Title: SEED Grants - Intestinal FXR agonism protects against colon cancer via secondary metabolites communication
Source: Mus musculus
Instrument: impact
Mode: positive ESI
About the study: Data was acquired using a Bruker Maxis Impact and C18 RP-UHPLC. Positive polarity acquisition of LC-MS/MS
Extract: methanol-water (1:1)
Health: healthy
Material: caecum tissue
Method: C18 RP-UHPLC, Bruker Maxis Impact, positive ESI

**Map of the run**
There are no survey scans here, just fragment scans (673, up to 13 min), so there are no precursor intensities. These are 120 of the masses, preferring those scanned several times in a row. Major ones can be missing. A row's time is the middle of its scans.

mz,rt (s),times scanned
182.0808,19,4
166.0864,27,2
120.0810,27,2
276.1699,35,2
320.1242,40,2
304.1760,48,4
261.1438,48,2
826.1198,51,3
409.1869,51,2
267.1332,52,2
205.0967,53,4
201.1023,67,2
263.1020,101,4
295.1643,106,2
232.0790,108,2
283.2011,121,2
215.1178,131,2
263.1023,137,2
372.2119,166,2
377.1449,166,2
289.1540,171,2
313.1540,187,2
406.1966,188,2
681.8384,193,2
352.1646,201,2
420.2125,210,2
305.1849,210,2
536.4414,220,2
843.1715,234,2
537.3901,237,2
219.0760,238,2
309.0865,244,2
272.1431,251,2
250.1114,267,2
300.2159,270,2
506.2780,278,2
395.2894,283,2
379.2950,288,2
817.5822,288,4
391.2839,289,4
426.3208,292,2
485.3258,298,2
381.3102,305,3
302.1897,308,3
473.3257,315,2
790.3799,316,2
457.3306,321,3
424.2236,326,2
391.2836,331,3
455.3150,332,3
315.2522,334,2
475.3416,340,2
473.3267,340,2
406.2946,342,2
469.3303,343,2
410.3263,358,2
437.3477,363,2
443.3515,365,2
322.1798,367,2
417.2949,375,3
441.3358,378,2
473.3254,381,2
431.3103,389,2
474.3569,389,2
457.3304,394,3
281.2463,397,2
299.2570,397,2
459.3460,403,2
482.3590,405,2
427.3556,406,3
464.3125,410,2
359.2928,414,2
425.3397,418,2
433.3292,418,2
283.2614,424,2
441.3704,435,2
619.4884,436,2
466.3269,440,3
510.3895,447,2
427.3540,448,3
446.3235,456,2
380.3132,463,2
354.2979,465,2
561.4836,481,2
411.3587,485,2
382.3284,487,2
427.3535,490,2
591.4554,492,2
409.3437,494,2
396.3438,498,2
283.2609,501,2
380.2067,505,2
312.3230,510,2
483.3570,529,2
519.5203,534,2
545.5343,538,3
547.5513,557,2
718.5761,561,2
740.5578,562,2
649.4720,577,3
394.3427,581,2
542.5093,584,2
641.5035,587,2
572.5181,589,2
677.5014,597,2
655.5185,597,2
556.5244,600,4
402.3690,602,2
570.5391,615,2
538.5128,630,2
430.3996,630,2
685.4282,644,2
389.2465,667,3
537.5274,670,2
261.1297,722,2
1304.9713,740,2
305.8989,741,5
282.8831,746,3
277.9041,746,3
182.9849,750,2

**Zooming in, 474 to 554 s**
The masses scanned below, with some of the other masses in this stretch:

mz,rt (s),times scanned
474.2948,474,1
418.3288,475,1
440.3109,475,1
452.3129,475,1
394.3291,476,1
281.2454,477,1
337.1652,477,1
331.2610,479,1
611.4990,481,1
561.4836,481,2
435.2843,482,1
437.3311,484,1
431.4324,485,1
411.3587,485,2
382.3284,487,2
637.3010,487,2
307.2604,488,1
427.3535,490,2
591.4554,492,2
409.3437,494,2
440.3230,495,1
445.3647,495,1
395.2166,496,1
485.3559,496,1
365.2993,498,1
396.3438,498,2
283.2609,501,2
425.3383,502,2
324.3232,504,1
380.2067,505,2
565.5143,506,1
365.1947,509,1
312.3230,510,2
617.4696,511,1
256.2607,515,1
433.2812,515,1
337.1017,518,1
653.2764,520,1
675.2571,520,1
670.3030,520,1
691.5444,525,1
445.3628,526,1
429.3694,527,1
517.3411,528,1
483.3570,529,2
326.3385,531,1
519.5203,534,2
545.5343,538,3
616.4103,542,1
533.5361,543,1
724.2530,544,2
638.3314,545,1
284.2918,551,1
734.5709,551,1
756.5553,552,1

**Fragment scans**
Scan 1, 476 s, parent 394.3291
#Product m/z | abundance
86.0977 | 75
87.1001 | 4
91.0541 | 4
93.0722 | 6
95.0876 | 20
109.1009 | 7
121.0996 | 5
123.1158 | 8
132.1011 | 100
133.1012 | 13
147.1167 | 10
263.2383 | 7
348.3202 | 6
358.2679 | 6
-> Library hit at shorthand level: FA 18:2 amide of leucine | C24H43NO3 | [M+H]+. Belongs to N-acyl amide.
Assigned peaks:
- 263.2383 C18H31O+
- 147.1167 C11H15+
- 133.1012 C10H13+
- 132.1011 C6H14NO2+
- 123.1158 C9H15+
- 121.0996 C9H13+
- 109.1009 C8H13+
- 91.0541 C7H7+
- 86.0977 C5H12N+

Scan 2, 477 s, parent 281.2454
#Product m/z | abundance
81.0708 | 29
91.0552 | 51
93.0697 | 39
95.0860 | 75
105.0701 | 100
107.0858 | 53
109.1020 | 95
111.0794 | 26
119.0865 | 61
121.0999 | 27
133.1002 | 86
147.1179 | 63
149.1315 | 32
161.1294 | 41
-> Composition C18H33O2+; not identified further.
Assigned peaks:
- 149.1315 C11H17+
- 147.1179 C11H15+
- 133.1002 C10H13+
- 121.0999 C9H13+
- 119.0865 C9H11+
- 111.0794 C7H11O+
- 109.1020 C8H13+
- 107.0858 C8H11+
- 105.0701 C8H9+
- 95.0860 C7H11+
- 93.0697 C7H9+
- 91.0552 C7H7+
- 81.0708 C6H9+

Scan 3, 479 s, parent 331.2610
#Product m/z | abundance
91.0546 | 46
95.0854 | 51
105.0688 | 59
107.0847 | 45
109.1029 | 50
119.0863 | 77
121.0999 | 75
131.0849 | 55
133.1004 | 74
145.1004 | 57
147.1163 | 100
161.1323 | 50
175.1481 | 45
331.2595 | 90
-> Composition C22H35O2+; not identified further.
Assigned peaks:
- 331.2595 C22H35O2+ precursor
- 175.1481 C13H19+
- 161.1323 C12H17+
- 147.1163 C11H15+
- 145.1004 C11H13+
- 133.1004 C10H13+
- 131.0849 C10H11+
- 121.0999 C9H13+
- 119.0863 C9H11+
- 107.0847 C8H11+
- 105.0688 C8H9+
- 95.0854 C7H11+
- 91.0546 C7H7+

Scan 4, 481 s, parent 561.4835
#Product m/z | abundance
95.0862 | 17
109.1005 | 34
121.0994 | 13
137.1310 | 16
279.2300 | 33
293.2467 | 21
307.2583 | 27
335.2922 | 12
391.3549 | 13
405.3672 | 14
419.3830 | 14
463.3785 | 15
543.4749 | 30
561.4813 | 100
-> Composition C36H65O4+; not identified further.
Assigned peaks:
- 561.4813 C36H65O4+ precursor
- 543.4749 C36H63O3+ loss of H2O
- 463.3785 C29H51O4+ loss of C7H14
- 391.3549 C26H47O2+
- 335.2922 C22H39O2+
- 293.2467 C19H33O2+
- 279.2300 C18H31O2+
- 137.1310 C10H17+
- 109.1005 C8H13+
- 95.0862 C7H11+

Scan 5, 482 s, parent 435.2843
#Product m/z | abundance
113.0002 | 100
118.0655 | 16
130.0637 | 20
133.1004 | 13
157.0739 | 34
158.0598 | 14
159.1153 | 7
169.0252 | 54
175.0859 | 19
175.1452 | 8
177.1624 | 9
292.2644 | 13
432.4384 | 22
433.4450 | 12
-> Ion C22H44O6P+, likely [M+H]+ of C22H43O6P; structure open. This scan alone may not settle the call.
Chance of each structure for C22H43O6P [M+H]+:
- CCCCCCCCC=CCCCCCCC=COCC(O)COP(=O)(O)OC (in silico): 0.12
- not listed: 0.88
Assigned peaks:
- 177.1624 C13H21+
- 169.0252 C4H10O5P+
- 159.1153 C12H15+
- 133.1004 C10H13+
- 113.0002 CH6O4P+

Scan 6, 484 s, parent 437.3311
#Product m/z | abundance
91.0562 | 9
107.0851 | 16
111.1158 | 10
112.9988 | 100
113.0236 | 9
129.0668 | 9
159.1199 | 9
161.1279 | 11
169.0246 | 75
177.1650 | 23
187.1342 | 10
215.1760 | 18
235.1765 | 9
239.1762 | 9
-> By mass alone: 113.0236 C5H5O3+, 111.1158 C8H15+, 107.0851 C8H11+.

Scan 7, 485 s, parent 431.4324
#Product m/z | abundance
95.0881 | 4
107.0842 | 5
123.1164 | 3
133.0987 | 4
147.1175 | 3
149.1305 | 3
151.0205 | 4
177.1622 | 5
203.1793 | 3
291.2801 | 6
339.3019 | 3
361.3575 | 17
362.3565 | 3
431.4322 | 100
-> By mass alone: 147.1175 C11H15+, 123.1164 C9H15+. Candidate ion formulas, none certain: C29H55N2+, score 0.18.

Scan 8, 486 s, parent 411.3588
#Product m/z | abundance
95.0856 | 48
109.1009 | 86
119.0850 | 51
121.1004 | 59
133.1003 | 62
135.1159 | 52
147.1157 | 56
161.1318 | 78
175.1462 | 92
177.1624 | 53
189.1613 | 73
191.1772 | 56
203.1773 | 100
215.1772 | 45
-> Ion C29H47O+, likely [M+H]+ of C29H46O; structure open. Class: Prenol lipids.
Chance of each structure for C29H46O [M+H]+:
- CC1(C)CCC2CCC3(C)C(=CCC4C5(C)CCC(=O)C(C)(C)C5CCC43C)C2C1: 0.29
- CC1CCC2(C)CCC3(C)C(=CCC4C5(C)CCC(=O)C(C)C5CCC43C)C2C1C: 0.03
- not listed: 0.68
Assigned peaks:
- 215.1772 C16H23+
- 203.1773 C15H23+
- 177.1624 C13H21+
- 161.1318 C12H17+
- 147.1157 C11H15+
- 135.1159 C10H15+
- 133.1003 C10H13+
- 121.1004 C9H13+
- 119.0850 C9H11+
- 109.1009 C8H13+
- 95.0856 C7H11+

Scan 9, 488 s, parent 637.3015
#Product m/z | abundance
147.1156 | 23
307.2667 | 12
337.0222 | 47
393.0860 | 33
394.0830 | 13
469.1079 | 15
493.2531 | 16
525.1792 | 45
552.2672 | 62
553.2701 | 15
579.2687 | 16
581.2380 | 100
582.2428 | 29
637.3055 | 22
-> Losses from the precursor: C4H8 to 581.2380. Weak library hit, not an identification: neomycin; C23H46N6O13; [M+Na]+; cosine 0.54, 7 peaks.

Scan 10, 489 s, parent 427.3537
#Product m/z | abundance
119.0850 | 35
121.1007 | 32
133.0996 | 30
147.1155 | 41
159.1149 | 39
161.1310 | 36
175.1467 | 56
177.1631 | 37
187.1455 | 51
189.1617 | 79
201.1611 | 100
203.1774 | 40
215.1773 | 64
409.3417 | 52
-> Composition C29H47O2+; not identified further.
Assigned peaks:
- 215.1773 C16H23+
- 203.1774 C15H23+
- 177.1631 C13H21+
- 175.1467 C13H19+
- 161.1310 C12H17+
- 147.1155 C11H15+
- 133.0996 C10H13+
- 121.1007 C9H13+
- 119.0850 C9H11+

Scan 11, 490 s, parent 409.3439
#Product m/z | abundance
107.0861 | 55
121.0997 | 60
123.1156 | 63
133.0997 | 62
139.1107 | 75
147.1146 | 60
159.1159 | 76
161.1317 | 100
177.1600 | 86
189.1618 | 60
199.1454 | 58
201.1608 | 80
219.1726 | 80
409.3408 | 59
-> By mass alone: 107.0861 C8H11+. Candidate ion formulas, none certain: C24H45N2O3+, score 0.27.

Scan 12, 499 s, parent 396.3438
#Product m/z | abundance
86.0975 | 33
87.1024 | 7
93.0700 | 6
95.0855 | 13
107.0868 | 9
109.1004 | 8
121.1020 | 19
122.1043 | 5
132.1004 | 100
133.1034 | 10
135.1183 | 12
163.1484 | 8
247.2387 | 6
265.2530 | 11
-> A weak lead: FA 18:1 amide of leucine, C24H45NO3, [M+H]+.
Assigned peaks:
- 265.2530 C18H33O+
- 163.1484 C12H19+
- 132.1004 C6H14NO2+
- 121.1020 C9H13+
- 109.1004 C8H13+
- 95.0855 C7H11+
- 93.0700 C7H9+
- 86.0975 C5H12N+

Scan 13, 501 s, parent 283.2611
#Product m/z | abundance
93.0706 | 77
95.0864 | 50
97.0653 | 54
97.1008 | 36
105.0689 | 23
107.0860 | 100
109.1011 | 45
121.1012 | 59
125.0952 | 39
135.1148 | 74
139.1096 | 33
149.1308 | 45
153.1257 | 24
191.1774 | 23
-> Ion C18H35O2+, likely [M+H]+ of C18H34O2; structure open.
Assigned peaks:
- 153.1257 C10H17O+
- 149.1308 C11H17+
- 125.0952 C8H13O+
- 121.1012 C9H13+
- 109.1011 C8H13+
- 107.0860 C8H11+
- 105.0689 C8H9+
- 97.1008 C7H13+
- 97.0653 C6H9O+
- 95.0864 C7H11+
- 93.0706 C7H9+

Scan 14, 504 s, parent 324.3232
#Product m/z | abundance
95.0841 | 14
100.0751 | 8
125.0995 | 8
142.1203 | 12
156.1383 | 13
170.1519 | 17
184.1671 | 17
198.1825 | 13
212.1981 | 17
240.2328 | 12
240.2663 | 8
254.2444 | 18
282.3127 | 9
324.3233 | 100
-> Best ion formula, uncertain: C21H42NO+.

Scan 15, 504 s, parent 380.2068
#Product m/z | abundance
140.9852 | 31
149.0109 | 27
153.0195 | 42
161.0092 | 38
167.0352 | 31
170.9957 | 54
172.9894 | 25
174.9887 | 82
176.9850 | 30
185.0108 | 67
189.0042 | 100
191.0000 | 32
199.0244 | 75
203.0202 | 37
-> Likely metal adduct ion.

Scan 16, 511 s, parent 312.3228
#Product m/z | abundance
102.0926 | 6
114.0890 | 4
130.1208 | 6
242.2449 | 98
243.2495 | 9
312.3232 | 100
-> Best ion formula, uncertain: C20H42NO+. This scan alone may not settle the call.

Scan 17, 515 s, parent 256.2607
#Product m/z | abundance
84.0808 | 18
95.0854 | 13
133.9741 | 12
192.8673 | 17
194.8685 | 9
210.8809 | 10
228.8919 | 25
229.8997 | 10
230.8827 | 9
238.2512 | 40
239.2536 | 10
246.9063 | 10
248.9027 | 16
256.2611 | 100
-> Best ion formula, uncertain: C16H34NO+. The call may need more than this one scan.

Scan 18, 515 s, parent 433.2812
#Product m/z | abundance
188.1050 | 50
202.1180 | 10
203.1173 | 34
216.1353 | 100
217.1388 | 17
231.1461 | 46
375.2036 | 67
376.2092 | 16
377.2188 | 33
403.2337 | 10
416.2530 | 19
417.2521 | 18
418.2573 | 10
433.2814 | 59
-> Composition C28H37N2O2+; not identified further. Class: Quinolines and derivatives.
Assigned peaks:
- 433.2814 C28H37N2O2+ precursor
- 417.2521 C27H33N2O2+ loss of CH4
- 403.2337 C26H31N2O2+ loss of C2H6
- 377.2188 C24H29N2O2+ loss of C4H8
- 375.2036 C24H27N2O2+ loss of C4H10
- 203.1173 C12H15N2O+
- 188.1050 C12H14NO+

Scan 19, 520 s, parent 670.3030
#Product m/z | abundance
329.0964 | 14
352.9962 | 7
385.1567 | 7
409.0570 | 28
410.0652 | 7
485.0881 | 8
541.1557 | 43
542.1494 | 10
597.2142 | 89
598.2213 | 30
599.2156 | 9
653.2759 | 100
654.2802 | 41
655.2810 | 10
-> Losses from the precursor: NH3 to 653.2759. Candidate ion formulas, none certain: C32H48NO14+, score 0.50. The first would be C32H44O14 as [M+NH4]+. If C32H48NO14+: peaks explained: 653.2759 C32H45O14+, 597.2142 C28H37O14+, 542.1494 C23H28NO14+, 541.1557 C24H29O14+, 485.0881 C20H21O14+, 409.0570 C14H17O14+, 352.9962 C10H9O14+, 329.0964 C25H13O+.

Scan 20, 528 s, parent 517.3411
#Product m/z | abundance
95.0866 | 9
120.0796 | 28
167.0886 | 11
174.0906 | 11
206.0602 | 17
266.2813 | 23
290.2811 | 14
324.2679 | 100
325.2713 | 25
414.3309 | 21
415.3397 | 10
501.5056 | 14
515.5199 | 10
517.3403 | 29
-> Ion C30H49N2O3S+, likely [M+H]+ of C30H48N2O3S; structure open. Class: Carboxylic acids and derivatives.
Chance of each structure for C30H48N2O3S [M+H]+:
- CCCCCC=CCC=CCCCCCCCCNC(CS)C(=O)NC(Cc1ccccc1)C(=O)O (in silico): 0.16
- O=C(O)C(Cc1ccccc1)NC(=O)C1CSC2(CCCCCCCCCCCCCCCCC2)N1 (in silico): 0.05
- not listed: 0.79
Assigned peaks:
- 517.3403 C30H49N2O3S+ precursor
- 415.3397 C28H47S+
- 324.2679 C23H34N+
- 206.0602 C14H8NO+
- 174.0906 C11H12NO+
- 167.0886 C10H15S+
- 120.0796 C8H10N+
- 95.0866 C7H11+

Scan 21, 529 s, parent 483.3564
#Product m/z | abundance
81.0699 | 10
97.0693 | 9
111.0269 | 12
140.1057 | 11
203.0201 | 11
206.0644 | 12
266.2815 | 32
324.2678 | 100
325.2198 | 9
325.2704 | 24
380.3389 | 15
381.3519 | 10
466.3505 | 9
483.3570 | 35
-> Ion C27H51N2O3S+, likely [M+H]+ of C27H50N2O3S; structure open. Class: Carboxylic acids and derivatives. This scan alone may not settle the call.
Assigned peaks:
- 483.3570 C27H51N2O3S+ precursor
- 381.3519 C25H49S+
- 325.2198 C19H33O2S+
- 266.2815 C18H36N+
- 206.0644 C11H12NOS+
- 140.1057 C8H14NO+
- 111.0269 C6H7S+
- 81.0699 C6H9+

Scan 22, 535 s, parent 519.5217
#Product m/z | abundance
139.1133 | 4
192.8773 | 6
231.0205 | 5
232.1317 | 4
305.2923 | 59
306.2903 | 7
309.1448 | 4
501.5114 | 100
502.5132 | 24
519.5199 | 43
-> Likely inorganic or metal-containing ion. This scan alone may not settle the call.

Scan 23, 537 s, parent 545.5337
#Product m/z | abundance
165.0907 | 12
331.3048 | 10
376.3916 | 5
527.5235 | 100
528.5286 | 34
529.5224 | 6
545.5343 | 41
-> Likely inorganic or metal-containing ion.

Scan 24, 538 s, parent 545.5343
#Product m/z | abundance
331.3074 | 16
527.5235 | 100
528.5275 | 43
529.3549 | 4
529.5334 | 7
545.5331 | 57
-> Likely inorganic or metal-containing ion.

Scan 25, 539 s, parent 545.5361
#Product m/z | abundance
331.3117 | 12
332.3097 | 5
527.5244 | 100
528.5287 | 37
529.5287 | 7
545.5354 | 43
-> Likely inorganic or metal-containing ion.

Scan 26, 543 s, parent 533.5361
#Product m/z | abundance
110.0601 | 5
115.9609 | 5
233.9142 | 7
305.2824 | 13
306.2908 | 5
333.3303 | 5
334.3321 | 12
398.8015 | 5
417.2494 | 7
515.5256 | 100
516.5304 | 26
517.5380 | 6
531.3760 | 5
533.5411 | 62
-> Losses from the precursor: H2O to 515.5256. Candidate ion formulas, none certain: C35H69N2O+, score 0.62. The first would be C35H68N2O as [M+H]+. If C35H69N2O+: peaks explained: 515.5256 C35H67N2+, 305.2824 C21H37O+, 110.0601 C6H8NO+.

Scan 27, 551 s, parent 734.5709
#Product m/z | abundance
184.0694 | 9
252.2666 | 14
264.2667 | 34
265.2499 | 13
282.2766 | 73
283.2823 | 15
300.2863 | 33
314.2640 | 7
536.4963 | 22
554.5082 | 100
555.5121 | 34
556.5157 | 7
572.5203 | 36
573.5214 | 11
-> Ion C40H80NO10+, likely [M+H]+ of C40H79NO10; structure open. Class: Sphingolipids.
Assigned peaks:
- 572.5203 C34H70NO5+
- 282.2766 C18H36NO+
- 265.2499 C18H33O+
- 264.2667 C18H34N+
- 252.2666 C17H34N+

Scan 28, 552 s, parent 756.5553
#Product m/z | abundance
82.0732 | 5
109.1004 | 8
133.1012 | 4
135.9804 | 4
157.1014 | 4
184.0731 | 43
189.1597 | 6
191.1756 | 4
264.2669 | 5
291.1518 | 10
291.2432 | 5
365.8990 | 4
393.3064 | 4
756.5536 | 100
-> Elutes with scan 27, and the two masses fit one molecule, C40H79NO10, as [M+H]+ there and [M+Na]+ here. From this scan alone: Lipid: PC 34:3 (C42H78NO8P, [M+H]+).
Assigned peaks:
- 756.5536 C42H79NO8P+ precursor
- 264.2669 C18H34N+
- 184.0731 C5H15NO4P+
- 157.1014 C12H13+
- 135.9804 C2H3NO4P+
- 133.1012 C10H13+
- 109.1004 C8H13+

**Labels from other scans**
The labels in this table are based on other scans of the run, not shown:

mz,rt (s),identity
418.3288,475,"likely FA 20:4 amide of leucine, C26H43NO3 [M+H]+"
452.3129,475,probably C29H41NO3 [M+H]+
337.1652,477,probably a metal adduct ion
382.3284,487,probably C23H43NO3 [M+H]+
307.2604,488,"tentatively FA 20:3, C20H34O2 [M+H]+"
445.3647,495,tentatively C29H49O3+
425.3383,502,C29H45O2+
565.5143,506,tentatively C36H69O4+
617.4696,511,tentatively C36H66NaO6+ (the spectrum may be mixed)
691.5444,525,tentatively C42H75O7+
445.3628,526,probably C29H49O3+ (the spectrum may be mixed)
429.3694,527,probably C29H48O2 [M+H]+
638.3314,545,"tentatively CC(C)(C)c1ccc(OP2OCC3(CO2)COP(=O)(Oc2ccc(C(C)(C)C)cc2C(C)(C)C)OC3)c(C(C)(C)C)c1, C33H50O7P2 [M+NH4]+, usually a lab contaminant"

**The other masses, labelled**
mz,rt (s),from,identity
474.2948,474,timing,probably [M+Na]+ of the molecule that gives 452.3129 (C29H41NO3)
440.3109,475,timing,probably [M+Na]+ of the molecule that gives 418.3288 (likely FA 20:4 amide of leucine)
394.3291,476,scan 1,"putatively FA 18:2 amide of leucine, C24H43NO3 [M+H]+"
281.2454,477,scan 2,C18H33O2+
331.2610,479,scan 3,C22H35O2+
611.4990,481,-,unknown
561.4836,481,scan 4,C36H65O4+
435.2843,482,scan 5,probably C22H43O6P [M+H]+
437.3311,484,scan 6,unknown
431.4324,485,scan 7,unknown
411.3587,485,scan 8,probably C29H46O [M+H]+
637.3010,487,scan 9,unknown
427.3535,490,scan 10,C29H47O2+
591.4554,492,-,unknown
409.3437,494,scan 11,unknown
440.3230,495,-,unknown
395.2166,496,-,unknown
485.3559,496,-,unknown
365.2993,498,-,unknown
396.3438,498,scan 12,"tentatively FA 18:1 amide of leucine, C24H45NO3 [M+H]+"
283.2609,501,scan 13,probably C18H34O2 [M+H]+
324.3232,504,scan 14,tentatively C21H42NO+
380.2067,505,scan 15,probably a metal adduct ion
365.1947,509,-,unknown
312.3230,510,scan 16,tentatively C20H42NO+
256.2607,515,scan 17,tentatively C16H34NO+
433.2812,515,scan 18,C28H37N2O2+
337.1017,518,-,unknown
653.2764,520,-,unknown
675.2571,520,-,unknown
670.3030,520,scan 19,unknown
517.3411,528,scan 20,probably C30H48N2O3S [M+H]+
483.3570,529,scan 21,probably C27H50N2O3S [M+H]+
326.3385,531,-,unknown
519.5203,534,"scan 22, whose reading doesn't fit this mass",unknown
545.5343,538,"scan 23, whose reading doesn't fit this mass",unknown
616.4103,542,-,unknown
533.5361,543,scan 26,unknown
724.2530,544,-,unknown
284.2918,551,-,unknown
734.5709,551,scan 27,probably C40H79NO10 [M+H]+
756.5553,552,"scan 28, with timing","PC 34:3, C42H78NO8P [M+H]+, though it may just be [M+Na]+ of the molecule that gives 734.5709 (C40H79NO10)"

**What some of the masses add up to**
- At 475 s, 2 masses probably come from one molecule, likely FA 20:4 amide of leucine (C26H43NO3): 418.3288 [M+H]+ and 440.3109 [M+Na]+.
- At 475 s, 2 masses probably come from one molecule, C29H41NO3: 452.3129 [M+H]+ and 474.2948 [M+Na]+.